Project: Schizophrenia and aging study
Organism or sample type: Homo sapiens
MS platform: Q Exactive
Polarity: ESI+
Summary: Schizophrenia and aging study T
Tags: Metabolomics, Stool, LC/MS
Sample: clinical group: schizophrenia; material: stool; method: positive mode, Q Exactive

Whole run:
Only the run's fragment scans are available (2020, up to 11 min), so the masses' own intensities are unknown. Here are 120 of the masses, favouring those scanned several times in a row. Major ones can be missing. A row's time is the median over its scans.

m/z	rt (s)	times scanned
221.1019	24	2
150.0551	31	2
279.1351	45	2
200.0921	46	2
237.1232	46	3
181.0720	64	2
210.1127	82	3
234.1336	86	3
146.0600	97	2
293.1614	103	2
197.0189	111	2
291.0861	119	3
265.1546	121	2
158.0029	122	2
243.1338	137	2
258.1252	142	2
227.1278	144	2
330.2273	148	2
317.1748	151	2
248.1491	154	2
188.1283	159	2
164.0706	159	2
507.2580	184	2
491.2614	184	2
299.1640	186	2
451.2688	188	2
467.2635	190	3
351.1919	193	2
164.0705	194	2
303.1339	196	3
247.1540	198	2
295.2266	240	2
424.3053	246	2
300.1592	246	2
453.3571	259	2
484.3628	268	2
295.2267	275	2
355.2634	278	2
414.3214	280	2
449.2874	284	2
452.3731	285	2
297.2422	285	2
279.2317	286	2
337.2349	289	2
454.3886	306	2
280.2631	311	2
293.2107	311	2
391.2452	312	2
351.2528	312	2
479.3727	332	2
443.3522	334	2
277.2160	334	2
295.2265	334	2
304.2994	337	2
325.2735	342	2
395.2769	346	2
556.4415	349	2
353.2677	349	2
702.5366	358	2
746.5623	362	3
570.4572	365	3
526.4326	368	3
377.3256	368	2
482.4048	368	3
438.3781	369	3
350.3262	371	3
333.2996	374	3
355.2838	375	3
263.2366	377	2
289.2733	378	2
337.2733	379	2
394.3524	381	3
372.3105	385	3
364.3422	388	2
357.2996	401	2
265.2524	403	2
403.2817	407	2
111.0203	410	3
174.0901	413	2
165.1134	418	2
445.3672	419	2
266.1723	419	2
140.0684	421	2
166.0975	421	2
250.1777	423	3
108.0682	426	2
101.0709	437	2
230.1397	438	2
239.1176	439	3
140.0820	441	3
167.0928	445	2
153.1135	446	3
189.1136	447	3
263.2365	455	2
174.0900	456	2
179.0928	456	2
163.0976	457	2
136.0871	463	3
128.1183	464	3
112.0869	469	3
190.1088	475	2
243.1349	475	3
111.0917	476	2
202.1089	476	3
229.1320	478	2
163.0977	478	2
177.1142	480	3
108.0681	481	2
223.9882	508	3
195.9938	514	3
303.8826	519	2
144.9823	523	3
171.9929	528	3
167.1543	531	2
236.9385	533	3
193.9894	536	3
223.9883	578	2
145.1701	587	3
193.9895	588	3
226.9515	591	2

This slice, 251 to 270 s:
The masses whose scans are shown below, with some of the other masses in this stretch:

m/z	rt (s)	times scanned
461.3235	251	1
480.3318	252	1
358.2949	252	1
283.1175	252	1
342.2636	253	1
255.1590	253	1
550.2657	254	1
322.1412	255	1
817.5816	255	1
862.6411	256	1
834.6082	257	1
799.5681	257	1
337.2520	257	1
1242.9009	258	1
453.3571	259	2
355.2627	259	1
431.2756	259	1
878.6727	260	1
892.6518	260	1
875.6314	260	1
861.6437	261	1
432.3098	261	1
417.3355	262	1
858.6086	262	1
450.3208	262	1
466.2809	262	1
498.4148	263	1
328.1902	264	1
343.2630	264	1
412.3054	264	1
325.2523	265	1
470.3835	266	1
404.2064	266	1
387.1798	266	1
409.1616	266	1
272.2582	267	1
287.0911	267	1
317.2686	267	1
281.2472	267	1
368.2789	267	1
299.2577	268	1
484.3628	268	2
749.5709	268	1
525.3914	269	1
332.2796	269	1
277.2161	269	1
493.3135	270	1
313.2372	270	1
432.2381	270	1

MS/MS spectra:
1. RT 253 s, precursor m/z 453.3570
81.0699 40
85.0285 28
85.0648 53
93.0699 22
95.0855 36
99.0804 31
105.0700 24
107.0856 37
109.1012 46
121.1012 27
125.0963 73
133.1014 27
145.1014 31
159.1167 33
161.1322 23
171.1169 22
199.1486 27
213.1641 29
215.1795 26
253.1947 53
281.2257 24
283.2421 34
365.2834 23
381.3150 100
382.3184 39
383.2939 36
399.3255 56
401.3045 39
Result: Formula C27H48O5, ion [M+H]+. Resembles 5beta-Bufol (CC(CCCC(C)(O)CO)C1CCC2C3C(O)CC4CC(O)CCC4(C)C3CC(O)C12C) but not peak for peak; possibly an isomer. The isomer CC(CO)C(O)CCC(C)C1CCC2C3C(O)CC4CC(O)CCC4(C)C3CC(O)C12C fits about as well.
Fragment ions: 95.0855: C7H11+; 105.0700: C8H9+; 107.0856: C8H11+; 109.1012: C8H13+; 121.1012: C9H13+; 133.1014: C10H13+; 145.1014: C11H13+; 159.1167: C12H15+; 161.1322: C12H17+; 171.1169: C13H15+; 199.1486: C15H19+; 213.1641: C16H21+; 215.1795: C16H23+; 381.3150: C27H41O+; 399.3255: C27H43O2+

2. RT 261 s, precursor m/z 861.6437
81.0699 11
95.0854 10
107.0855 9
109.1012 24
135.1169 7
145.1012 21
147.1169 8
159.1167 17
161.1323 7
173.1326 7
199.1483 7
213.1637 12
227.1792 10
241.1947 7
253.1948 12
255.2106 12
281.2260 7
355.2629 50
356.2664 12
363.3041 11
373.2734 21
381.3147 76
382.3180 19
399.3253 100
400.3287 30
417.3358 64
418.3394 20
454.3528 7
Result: Fragments with one fitting formula: 173.1326 C13H17+, 161.1323 C12H17+, 159.1167 C12H15+, 147.1169 C11H15+, 145.1012 C11H13+, 135.1169 C10H15+, 109.1012 C8H13+, 107.0855 C8H11+, 95.0854 C7H11+, 81.0699 C6H9+. No formula scored well. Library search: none.

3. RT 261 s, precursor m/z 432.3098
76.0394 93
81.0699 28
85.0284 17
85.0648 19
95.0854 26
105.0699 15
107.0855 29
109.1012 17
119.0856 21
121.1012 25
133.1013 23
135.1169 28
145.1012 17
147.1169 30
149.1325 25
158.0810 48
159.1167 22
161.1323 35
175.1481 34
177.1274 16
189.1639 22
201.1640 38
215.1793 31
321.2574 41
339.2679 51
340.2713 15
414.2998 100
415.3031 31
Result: Ion formula C26H42NO4+; adduct and structure open.
Fragment ions: 76.0394: C2H6NO2+; 81.0699: C6H9+; 85.0284: C4H5O2+; 85.0648: C5H9O+; 95.0854: C7H11+; 105.0699: C8H9+; 107.0855: C8H11+; 109.1012: C8H13+; 119.0856: C9H11+; 121.1012: C9H13+; 133.1013: C10H13+; 135.1169: C10H15+; 145.1012: C11H13+; 147.1169: C11H15+; 149.1325: C11H17+; 158.0810: C7H12NO3+; 159.1167: C12H15+; 161.1323: C12H17+; 175.1481: C13H19+; 177.1274: C12H17O+; 189.1639: C14H21+; 201.1640: C15H21+; 215.1793: C16H23+; 321.2574: C24H33+; 339.2679: C24H35O+; 414.2998: C26H40NO3+

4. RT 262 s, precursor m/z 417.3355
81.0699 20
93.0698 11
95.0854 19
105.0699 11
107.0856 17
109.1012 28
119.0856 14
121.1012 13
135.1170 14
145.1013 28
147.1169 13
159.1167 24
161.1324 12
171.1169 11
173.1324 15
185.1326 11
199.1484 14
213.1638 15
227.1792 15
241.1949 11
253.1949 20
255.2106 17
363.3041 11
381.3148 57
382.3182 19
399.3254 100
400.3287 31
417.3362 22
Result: Comes out with scan 1, and together they fit one molecule, C27H48O5, as [M+H]+ there and [M+H-2H2O]+ here. The ion is then C27H45O3+.
Fragment ions: 81.0699: C6H9+; 93.0698: C7H9+; 95.0854: C7H11+; 105.0699: C8H9+; 107.0856: C8H11+; 109.1012: C8H13+; 119.0856: C9H11+; 121.1012: C9H13+; 135.1170: C10H15+; 145.1013: C11H13+; 147.1169: C11H15+; 159.1167: C12H15+; 161.1324: C12H17+; 171.1169: C13H15+; 173.1324: C13H17+; 185.1326: C14H17+; 199.1484: C15H19+; 213.1638: C16H21+; 227.1792: C17H23+; 241.1949: C18H25+; 255.2106: C19H27+; 363.3041: C27H39+; 381.3148: C27H41O+; 399.3254: C27H43O2+; 417.3362: C27H45O3+ precursor

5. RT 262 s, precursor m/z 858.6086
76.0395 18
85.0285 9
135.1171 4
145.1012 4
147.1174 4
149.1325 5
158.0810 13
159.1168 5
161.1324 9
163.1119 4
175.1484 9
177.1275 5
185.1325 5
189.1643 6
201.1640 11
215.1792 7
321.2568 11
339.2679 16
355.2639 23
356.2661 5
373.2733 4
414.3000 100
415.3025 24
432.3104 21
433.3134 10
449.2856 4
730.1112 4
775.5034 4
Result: Tentative composition C50H84NO10+. This ion alone may not settle the call.
Fragment ions: 76.0395: C2H6NO2+; 85.0285: C4H5O2+; 135.1171: C10H15+; 147.1174: C11H15+; 149.1325: C11H17+; 158.0810: C7H12NO3+; 159.1168: C12H15+; 161.1324: C12H17+; 163.1119: C11H15O+; 175.1484: C13H19+; 177.1275: C12H17O+; 185.1325: C14H17+; 189.1643: C14H21+; 201.1640: C15H21+; 215.1792: C16H23+; 321.2568: C24H33+; 339.2679: C24H35O+; 355.2639: C24H35O2+; 373.2733: C24H37O3+; 414.3000: C26H40NO3+; 432.3104: C26H42NO4+

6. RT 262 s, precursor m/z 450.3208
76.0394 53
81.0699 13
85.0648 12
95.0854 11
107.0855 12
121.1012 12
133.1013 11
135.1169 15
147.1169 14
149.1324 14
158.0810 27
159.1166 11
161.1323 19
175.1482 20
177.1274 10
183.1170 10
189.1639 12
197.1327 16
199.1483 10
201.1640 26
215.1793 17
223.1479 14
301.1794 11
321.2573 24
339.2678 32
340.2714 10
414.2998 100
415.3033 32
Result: Tentative: Glycoursodeoxycholic acid (C26H43NO5, [M+H]+), CC(CCC(=O)NCC(=O)O)C1CCC2C3C(O)CC4CC(O)CCC4(C)C3CCC12C, or a close isomer. Ambiguous: glycodeoxycholic acid (CC(CCC(=O)NCC(=O)O)C1CCC2C3CCC4CC(O)CCC4(C)C3CC(O)C12C) fits too.
Fragment ions: 76.0394: C2H6NO2+; 81.0699: C6H9+; 85.0648: C5H9O+; 95.0854: C7H11+; 107.0855: C8H11+; 121.1012: C9H13+; 133.1013: C10H13+; 135.1169: C10H15+; 147.1169: C11H15+; 149.1324: C11H17+; 158.0810: C7H12NO3+; 159.1166: C12H15+; 161.1323: C12H17+; 175.1482: C13H19+; 177.1274: C12H17O+; 189.1639: C14H21+; 197.1327: C15H17+; 199.1483: C15H19+; 201.1640: C15H21+; 215.1793: C16H23+; 321.2573: C24H33+; 339.2678: C24H35O+; 414.2998: C26H40NO3+

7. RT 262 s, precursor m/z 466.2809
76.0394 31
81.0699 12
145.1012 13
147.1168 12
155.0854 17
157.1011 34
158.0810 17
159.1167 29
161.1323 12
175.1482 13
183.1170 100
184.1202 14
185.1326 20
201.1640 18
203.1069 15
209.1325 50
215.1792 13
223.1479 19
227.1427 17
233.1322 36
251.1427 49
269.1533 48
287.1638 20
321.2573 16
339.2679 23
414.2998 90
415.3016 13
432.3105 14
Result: Ion formula C25H40NO7+; adduct and structure open.
Fragment ions: 81.0699: C6H9+; 145.1012: C11H13+; 147.1168: C11H15+; 155.0854: C12H11+; 157.1011: C12H13+; 158.0810: C7H12NO3+; 159.1167: C12H15+; 161.1323: C12H17+; 175.1482: C13H19+; 183.1170: C14H15+; 185.1326: C14H17+; 201.1640: C15H21+; 203.1069: C13H15O2+; 209.1325: C16H17+; 215.1792: C16H23+; 223.1479: C17H19+; 227.1427: C16H19O+; 233.1322: C18H17+; 251.1427: C18H19O+; 287.1638: C18H23O3+; 321.2573: C24H33+; 339.2679: C24H35O+

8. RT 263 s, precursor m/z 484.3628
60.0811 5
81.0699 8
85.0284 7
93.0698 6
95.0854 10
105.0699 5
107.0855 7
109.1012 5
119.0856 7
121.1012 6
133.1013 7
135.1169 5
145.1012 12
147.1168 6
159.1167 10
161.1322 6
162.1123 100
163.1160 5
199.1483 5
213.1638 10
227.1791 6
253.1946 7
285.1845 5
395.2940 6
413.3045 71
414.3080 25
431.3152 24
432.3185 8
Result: Tentative composition C27H50NO6+.
Fragment ions: 81.0699: C6H9+; 85.0284: C4H5O2+; 93.0698: C7H9+; 95.0854: C7H11+; 105.0699: C8H9+; 107.0855: C8H11+; 109.1012: C8H13+; 119.0856: C9H11+; 121.1012: C9H13+; 133.1013: C10H13+; 135.1169: C10H15+; 145.1012: C11H13+; 147.1168: C11H15+; 159.1167: C12H15+; 161.1322: C12H17+; 162.1123: C7H16NO3+; 199.1483: C15H19+; 213.1638: C16H21+; 227.1791: C17H23+; 253.1946: C19H25+; 395.2940: C27H39O2+; 413.3045: C27H41O3+; 431.3152: C27H43O4+

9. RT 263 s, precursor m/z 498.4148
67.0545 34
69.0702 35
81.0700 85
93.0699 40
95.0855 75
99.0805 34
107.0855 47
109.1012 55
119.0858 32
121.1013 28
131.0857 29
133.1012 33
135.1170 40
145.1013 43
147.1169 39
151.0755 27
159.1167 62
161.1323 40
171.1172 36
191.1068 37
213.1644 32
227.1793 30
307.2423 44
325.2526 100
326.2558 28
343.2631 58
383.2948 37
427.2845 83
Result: Fragments with one fitting formula: 171.1172 C13H15+, 161.1323 C12H17+, 159.1167 C12H15+, 151.0755 C9H11O2+, 147.1169 C11H15+, 145.1013 C11H13+, 135.1170 C10H15+, 133.1012 C10H13+, 131.0857 C10H11+, 121.1013 C9H13+, 119.0858 C9H11+, 109.1012 C8H13+, 107.0855 C8H11+, 99.0805 C6H11O+, 95.0855 C7H11+, 93.0699 C7H9+, 81.0700 C6H9+, 69.0702 C5H9+, 67.0545 C5H7+. No formula scored well. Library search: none.

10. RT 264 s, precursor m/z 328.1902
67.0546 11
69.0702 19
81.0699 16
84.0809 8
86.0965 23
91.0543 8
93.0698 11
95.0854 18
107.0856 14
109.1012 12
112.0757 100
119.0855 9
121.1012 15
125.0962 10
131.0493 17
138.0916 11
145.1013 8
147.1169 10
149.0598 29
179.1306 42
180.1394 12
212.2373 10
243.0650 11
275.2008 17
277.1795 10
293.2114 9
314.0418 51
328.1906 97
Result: Tentative composition C20H26NO3+.
Fragment ions: 67.0546: C5H7+; 69.0702: C5H9+; 81.0699: C6H9+; 84.0809: C5H10N+; 86.0965: C5H12N+; 91.0543: C7H7+; 93.0698: C7H9+; 95.0854: C7H11+; 107.0856: C8H11+; 109.1012: C8H13+; 112.0757: C6H10NO+; 119.0855: C9H11+; 121.1012: C9H13+; 125.0962: C8H13O+; 131.0493: C9H7O+; 138.0916: C8H12NO+; 145.1013: C11H13+; 147.1169: C11H15+; 149.0598: C9H9O2+; 179.1306: C11H17NO+•; 328.1906: C20H26NO3+ precursor

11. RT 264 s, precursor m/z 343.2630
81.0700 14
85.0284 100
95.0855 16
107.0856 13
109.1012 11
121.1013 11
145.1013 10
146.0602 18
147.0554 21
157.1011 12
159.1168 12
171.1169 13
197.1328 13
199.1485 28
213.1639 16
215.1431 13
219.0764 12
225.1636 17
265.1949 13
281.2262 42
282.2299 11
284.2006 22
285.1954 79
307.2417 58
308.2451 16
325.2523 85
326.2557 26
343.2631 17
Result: Tentative composition C23H35O2+.
Fragment ions: 81.0700: C6H9+; 85.0284: C4H5O2+; 95.0855: C7H11+; 107.0856: C8H11+; 109.1012: C8H13+; 121.1013: C9H13+; 145.1013: C11H13+; 157.1011: C12H13+; 159.1168: C12H15+; 171.1169: C13H15+; 197.1328: C15H17+; 199.1485: C15H19+; 213.1639: C16H21+; 215.1431: C15H19O+; 225.1636: C17H21+; 265.1949: C20H25+; 281.2262: C21H29+; 307.2417: C23H31+; 325.2523: C23H33O+; 343.2631: C23H35O2+ precursor

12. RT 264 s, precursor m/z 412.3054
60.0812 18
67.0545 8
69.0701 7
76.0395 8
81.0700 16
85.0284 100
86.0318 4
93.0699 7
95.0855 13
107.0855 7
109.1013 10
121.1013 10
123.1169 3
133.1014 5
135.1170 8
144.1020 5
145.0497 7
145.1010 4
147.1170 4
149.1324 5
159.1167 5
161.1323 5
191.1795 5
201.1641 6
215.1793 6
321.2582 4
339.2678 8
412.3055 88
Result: CAR 16:2;O, C23H41NO5, [M+H]+; acylcarnitine by its class-specific fragments.
Fragment ions: 60.0812: C3H10N+; 67.0545: C5H7+; 69.0701: C5H9+; 76.0395: C2H6NO2+; 81.0700: C6H9+; 85.0284: C4H5O2+; 93.0699: C7H9+; 95.0855: C7H11+; 107.0855: C8H11+; 109.1013: C8H13+; 121.1013: C9H13+; 133.1014: C10H13+; 135.1170: C10H15+; 144.1020: C7H14NO2+; 145.0497: C6H9O4+; 145.1010: C11H13+; 147.1170: C11H15+; 149.1324: C11H17+; 159.1167: C12H15+; 161.1323: C12H17+; 191.1795: C14H23+; 201.1641: C15H21+; 215.1793: C16H23+; 412.3055: C23H42NO5+ precursor

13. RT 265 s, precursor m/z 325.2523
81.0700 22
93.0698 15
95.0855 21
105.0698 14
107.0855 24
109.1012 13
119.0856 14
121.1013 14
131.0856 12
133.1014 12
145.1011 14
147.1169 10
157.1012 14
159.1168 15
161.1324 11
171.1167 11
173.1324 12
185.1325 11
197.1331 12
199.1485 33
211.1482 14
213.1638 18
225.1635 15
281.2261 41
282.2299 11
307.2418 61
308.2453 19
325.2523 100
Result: Ion formula C23H33O+; adduct and structure open.
Fragment ions: 81.0700: C6H9+; 93.0698: C7H9+; 95.0855: C7H11+; 105.0698: C8H9+; 107.0855: C8H11+; 109.1012: C8H13+; 119.0856: C9H11+; 121.1013: C9H13+; 131.0856: C10H11+; 133.1014: C10H13+; 145.1011: C11H13+; 147.1169: C11H15+; 157.1012: C12H13+; 159.1168: C12H15+; 161.1324: C12H17+; 171.1167: C13H15+; 173.1324: C13H17+; 185.1325: C14H17+; 197.1331: C15H17+; 199.1485: C15H19+; 211.1482: C16H19+; 213.1638: C16H21+; 225.1635: C17H21+; 281.2261: C21H29+; 307.2418: C23H31+; 325.2523: C23H33O+ precursor

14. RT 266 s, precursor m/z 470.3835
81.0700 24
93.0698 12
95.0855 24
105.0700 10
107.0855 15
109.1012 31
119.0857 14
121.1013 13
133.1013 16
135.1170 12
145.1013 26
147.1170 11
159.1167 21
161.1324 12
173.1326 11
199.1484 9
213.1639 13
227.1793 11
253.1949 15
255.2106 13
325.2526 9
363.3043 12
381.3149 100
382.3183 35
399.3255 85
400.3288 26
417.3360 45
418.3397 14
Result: Likely formula C27H48O5 ([M+NH4]+, ion C27H52NO5+).
Fragment ions: 81.0700: C6H9+; 93.0698: C7H9+; 95.0855: C7H11+; 105.0700: C8H9+; 107.0855: C8H11+; 109.1012: C8H13+; 119.0857: C9H11+; 121.1013: C9H13+; 133.1013: C10H13+; 135.1170: C10H15+; 145.1013: C11H13+; 147.1170: C11H15+; 159.1167: C12H15+; 161.1324: C12H17+; 173.1326: C13H17+; 199.1484: C15H19+; 213.1639: C16H21+; 227.1793: C17H23+; 253.1949: C19H25+; 255.2106: C19H27+; 381.3149: C27H41O+; 399.3255: C27H43O2+; 417.3360: C27H45O3+
Ranked candidates for C27H48O5 [M+NH4]+: 5beta-Bufol, CC(CCCC(C)(O)CO)C1CCC2C3C(O)CC4CC(O)CCC4(C)C3CC(O)C12C (0.14); 5b-Cholestane-3a,7a,12a,24,25-pentol, CC(CCC(O)C(C)(C)O)C1CCC2C3C(O)CC4CC(O)CCC4(C)C3CC(O)C12C (0.08); 5b-Cholestane-3a,7a,12a,23R,25-pentol, CC(CC(O)CC(C)(C)O)C1CCC2C3C(O)CC4CC(O)CCC4(C)C3CC(O)C12C (0.05); 5beta-cholestane-3alpha,7alpha,12alpha,24,26-pentol, CC(CO)C(O)CCC(C)C1CCC2C3C(O)CC4CC(O)CCC4(C)C3CC(O)C12C (0.04); none of these (0.69)

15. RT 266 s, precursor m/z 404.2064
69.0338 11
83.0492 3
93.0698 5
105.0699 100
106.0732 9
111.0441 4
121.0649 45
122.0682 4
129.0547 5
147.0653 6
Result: Likely formula C22H26O6 ([M+NH4]+, ion C22H30NO6+).
Fragment ions: 69.0338: C4H5O+; 93.0698: C7H9+; 105.0699: C8H9+; 121.0649: C8H9O+; 129.0547: C6H9O3+; 147.0653: C6H11O4+
Ranked candidates for C22H26O6 [M+NH4]+: Cc1ccc(C2OC3COC(c4ccc(C)cc4)OC3C(C(O)CO)O2)cc1 (0.47); Cc1ccc(C2OCC(C(O)C(O)C3COC(c4ccc(C)cc4)O3)O2)cc1 (0.09); Cc1ccccc1C1OC2COC(c3ccccc3C)OC2C(C(O)CO)O1 (0.04); Cc1ccc(C2OCC(C3OC(c4ccc(C)cc4)OC3C(O)CO)O2)cc1 (0.03); none of these (0.37)

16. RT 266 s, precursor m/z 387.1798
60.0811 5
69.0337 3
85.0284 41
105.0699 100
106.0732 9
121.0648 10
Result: Appears at about the same time as scan 15, and the two masses fit one molecule, C22H26O6, as [M+NH4]+ there and [M+H]+ here. So this ion is probably C22H27O6+.
Fragment ions: 85.0284: C4H5O2+; 105.0699: C8H9+; 121.0648: C8H9O+

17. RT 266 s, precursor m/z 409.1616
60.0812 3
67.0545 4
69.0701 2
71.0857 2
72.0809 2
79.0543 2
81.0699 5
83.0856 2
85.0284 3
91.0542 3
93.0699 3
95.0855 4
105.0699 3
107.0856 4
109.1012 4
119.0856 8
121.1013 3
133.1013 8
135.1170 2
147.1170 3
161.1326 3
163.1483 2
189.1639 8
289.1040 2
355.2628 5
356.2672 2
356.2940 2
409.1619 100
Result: Appears at about the same time as scan 15, and the two masses fit one molecule, C22H26O6, as [M+NH4]+ there and [M+Na]+ here. So this ion is probably C22H26NaO6+.
Fragment ions: 67.0545: C5H7+; 69.0701: C5H9+; 71.0857: C5H11+; 79.0543: C6H7+; 81.0699: C6H9+; 83.0856: C6H11+; 85.0284: C4H5O2+; 91.0542: C7H7+; 93.0699: C7H9+; 95.0855: C7H11+; 105.0699: C8H9+; 107.0856: C8H11+; 109.1012: C8H13+; 119.0856: C9H11+; 121.1013: C9H13+; 133.1013: C10H13+; 135.1170: C10H15+; 147.1170: C11H15+; 161.1326: C12H17+; 163.1483: C12H19+; 189.1639: C14H21+; 289.1040: C14H18NaO5+; 409.1619: C22H26NaO6+ precursor
Ranked candidates for C22H26O6 [M+Na]+: eudesmin, COc1ccc(C2OCC3C(c4ccc(OC)c(OC)c4)OCC23)cc1OC (0.16); none of these (0.84)

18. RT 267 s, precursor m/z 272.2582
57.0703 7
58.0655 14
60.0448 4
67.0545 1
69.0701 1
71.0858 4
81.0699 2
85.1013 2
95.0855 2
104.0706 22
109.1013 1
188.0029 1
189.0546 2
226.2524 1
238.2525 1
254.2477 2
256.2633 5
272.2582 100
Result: Likely 2-(Dodecyldimethylammonio)acetate, CCCCCCCCCCCC[N+](C)(C)CC(=O)[O-] or a close isomer (C16H33NO2, [M+H]+).
Fragment ions: 57.0703: C4H9+; 58.0655: C3H8N+; 60.0448: C2H6NO+; 67.0545: C5H7+; 69.0701: C5H9+; 71.0858: C5H11+; 81.0699: C6H9+; 85.1013: C6H13+; 95.0855: C7H11+; 104.0706: C4H10NO2+; 109.1013: C8H13+; 254.2477: C16H32NO+; 272.2582: C16H34NO2+ precursor

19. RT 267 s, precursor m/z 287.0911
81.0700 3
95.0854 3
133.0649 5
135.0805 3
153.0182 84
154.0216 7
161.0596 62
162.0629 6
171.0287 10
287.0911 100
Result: Putatively isosakuranetin (C16H14O5, [M+H]+): COc1ccc(C2CC(=O)c3c(O)cc(O)cc3O2)cc1.
Fragment ions: 133.0649: C9H9O+; 135.0805: C9H11O+; 153.0182: C7H5O4+; 161.0596: C10H9O2+; 171.0287: C7H7O5+; 287.0911: C16H15O5+ precursor

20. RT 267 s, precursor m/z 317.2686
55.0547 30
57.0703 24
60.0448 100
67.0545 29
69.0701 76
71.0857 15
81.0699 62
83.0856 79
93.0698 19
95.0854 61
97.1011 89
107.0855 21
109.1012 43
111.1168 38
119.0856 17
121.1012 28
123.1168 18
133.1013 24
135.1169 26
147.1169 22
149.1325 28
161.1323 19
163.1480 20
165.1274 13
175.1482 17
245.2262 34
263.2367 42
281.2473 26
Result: Ion formula C18H37O4+; adduct and structure open. Likely class: Fatty Acyls.
Fragment ions: 55.0547: C4H7+; 57.0703: C4H9+; 67.0545: C5H7+; 69.0701: C5H9+; 71.0857: C5H11+; 81.0699: C6H9+; 83.0856: C6H11+; 93.0698: C7H9+; 95.0854: C7H11+; 97.1011: C7H13+; 107.0855: C8H11+; 109.1012: C8H13+; 111.1168: C8H15+; 119.0856: C9H11+; 121.1012: C9H13+; 123.1168: C9H15+; 133.1013: C10H13+; 135.1169: C10H15+; 147.1169: C11H15+; 149.1325: C11H17+; 161.1323: C12H17+; 163.1480: C12H19+; 165.1274: C11H17O+; 245.2262: C18H29+; 263.2367: C18H31O+; 281.2473: C18H33O2+

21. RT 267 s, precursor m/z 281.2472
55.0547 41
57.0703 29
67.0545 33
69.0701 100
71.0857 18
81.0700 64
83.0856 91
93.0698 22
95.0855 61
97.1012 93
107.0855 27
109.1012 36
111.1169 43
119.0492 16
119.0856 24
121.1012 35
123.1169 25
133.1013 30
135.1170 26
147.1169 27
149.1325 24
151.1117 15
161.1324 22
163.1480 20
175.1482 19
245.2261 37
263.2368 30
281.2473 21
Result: Ion formula C18H33O2+; adduct and structure open.
Fragment ions: 55.0547: C4H7+; 57.0703: C4H9+; 67.0545: C5H7+; 69.0701: C5H9+; 71.0857: C5H11+; 81.0700: C6H9+; 83.0856: C6H11+; 93.0698: C7H9+; 95.0855: C7H11+; 97.1012: C7H13+; 107.0855: C8H11+; 109.1012: C8H13+; 111.1169: C8H15+; 119.0856: C9H11+; 121.1012: C9H13+; 123.1169: C9H15+; 133.1013: C10H13+; 135.1170: C10H15+; 147.1169: C11H15+; 149.1325: C11H17+; 151.1117: C10H15O+; 163.1480: C12H19+; 245.2261: C18H29+; 263.2368: C18H31O+; 281.2473: C18H33O2+ precursor

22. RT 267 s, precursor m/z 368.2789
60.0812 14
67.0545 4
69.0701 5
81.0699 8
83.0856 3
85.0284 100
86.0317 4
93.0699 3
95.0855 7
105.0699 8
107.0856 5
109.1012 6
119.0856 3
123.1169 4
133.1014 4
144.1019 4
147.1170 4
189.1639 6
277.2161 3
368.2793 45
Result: Ion formula C21H38NO4+; adduct and structure open.
Fragment ions: 60.0812: C3H10N+; 67.0545: C5H7+; 69.0701: C5H9+; 81.0699: C6H9+; 85.0284: C4H5O2+; 95.0855: C7H11+; 105.0699: C8H9+; 107.0856: C8H11+; 109.1012: C8H13+; 123.1169: C9H15+; 133.1014: C10H13+; 189.1639: C14H21+; 368.2793: C21H38NO4+ precursor

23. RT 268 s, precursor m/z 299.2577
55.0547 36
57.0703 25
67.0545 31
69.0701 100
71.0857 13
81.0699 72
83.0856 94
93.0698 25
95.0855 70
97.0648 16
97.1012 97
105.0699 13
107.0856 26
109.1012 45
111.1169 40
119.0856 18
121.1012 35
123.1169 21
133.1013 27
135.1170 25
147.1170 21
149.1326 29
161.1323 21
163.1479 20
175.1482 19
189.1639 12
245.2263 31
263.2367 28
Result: Ion formula C18H35O3+; adduct and structure open.
Fragment ions: 55.0547: C4H7+; 57.0703: C4H9+; 67.0545: C5H7+; 69.0701: C5H9+; 71.0857: C5H11+; 81.0699: C6H9+; 83.0856: C6H11+; 93.0698: C7H9+; 95.0855: C7H11+; 97.0648: C6H9O+; 97.1012: C7H13+; 105.0699: C8H9+; 107.0856: C8H11+; 109.1012: C8H13+; 111.1169: C8H15+; 119.0856: C9H11+; 121.1012: C9H13+; 123.1169: C9H15+; 133.1013: C10H13+; 135.1170: C10H15+; 147.1170: C11H15+; 149.1326: C11H17+; 161.1323: C12H17+; 163.1479: C12H19+; 245.2263: C18H29+; 263.2367: C18H31O+

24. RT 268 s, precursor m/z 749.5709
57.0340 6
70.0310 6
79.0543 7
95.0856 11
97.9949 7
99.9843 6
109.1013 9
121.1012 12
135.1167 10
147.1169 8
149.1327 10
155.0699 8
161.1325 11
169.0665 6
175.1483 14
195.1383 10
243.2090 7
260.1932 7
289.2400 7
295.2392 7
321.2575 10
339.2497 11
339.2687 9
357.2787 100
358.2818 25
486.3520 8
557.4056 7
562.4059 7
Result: Tentative composition C48H77O6+.
Fragment ions: 57.0340: C3H5O+; 79.0543: C6H7+; 95.0856: C7H11+; 109.1013: C8H13+; 121.1012: C9H13+; 135.1167: C10H15+; 147.1169: C11H15+; 149.1327: C11H17+; 155.0699: C8H11O3+; 161.1325: C12H17+; 175.1483: C13H19+; 195.1383: C12H19O2+; 321.2575: C24H33+; 339.2687: C24H35O+; 357.2787: C24H37O2+

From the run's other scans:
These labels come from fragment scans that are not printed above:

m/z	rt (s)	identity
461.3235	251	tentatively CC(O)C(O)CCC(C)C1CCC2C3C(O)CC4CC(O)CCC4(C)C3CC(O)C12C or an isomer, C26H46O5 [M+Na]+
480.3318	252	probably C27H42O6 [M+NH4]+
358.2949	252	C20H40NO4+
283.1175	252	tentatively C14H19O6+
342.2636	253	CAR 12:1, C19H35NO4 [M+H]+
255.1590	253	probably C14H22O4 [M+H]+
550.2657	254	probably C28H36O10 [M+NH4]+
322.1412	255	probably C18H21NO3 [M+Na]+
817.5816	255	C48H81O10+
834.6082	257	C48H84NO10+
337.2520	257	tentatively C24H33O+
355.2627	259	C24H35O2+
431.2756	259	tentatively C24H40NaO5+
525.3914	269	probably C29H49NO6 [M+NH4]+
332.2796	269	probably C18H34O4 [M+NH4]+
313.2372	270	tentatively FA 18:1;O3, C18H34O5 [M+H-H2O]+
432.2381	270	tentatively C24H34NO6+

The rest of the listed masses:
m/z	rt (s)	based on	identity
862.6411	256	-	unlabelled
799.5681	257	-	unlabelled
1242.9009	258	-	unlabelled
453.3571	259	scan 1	tentatively 5beta-Bufol or an isomer, C27H48O5 [M+H]+
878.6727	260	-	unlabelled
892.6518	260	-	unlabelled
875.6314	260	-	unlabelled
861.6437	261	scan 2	unlabelled
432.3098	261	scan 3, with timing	probably [M+H-H2O]+ of the molecule that gives 450.3208 (tentatively Glycoursodeoxycholic acid or an isomer)
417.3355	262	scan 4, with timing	probably [M+H-2H2O]+ of the molecule that gives 453.3571 (tentatively 5beta-Bufol or an isomer)
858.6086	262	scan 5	tentatively C50H84NO10+
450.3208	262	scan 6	tentatively Glycoursodeoxycholic acid or an isomer, C26H43NO5 [M+H]+
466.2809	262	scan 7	C25H40NO7+
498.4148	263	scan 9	unlabelled
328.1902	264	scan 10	tentatively C20H26NO3+
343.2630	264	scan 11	tentatively C23H35O2+
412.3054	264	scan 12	CAR 16:2;O, C23H41NO5 [M+H]+
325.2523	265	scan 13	C23H33O+
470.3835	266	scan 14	probably C27H48O5 [M+NH4]+
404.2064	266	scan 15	probably C22H26O6 [M+NH4]+
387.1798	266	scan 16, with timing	probably [M+H]+ of the molecule that gives 404.2064 (C22H26O6)
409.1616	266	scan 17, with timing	probably [M+Na]+ of the molecule that gives 404.2064 (C22H26O6)
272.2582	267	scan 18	likely 2-(Dodecyldimethylammonio)acetate or an isomer, C16H33NO2 [M+H]+, usually a lab contaminant
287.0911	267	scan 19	putatively isosakuranetin, C16H14O5 [M+H]+
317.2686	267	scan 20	C18H37O4+
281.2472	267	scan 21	C18H33O2+
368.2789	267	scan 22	C21H38NO4+
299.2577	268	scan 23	C18H35O3+
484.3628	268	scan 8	tentatively C27H50NO6+
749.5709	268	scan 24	tentatively C48H77O6+
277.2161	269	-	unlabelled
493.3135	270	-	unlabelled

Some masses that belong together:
- At 259 s, 2 masses probably come from one molecule, tentatively 5beta-Bufol or an isomer (C27H48O5): 453.3571 [M+H]+ and 417.3355 [M+H-2H2O]+.
- At 262 s, 2 masses probably come from one molecule, tentatively Glycoursodeoxycholic acid or an isomer (C26H43NO5): 450.3208 [M+H]+ and 432.3098 [M+H-H2O]+.
- At 266 s, 3 masses probably come from one molecule, C22H26O6: 404.2064 [M+NH4]+, 387.1798 [M+H]+ and 409.1616 [M+Na]+.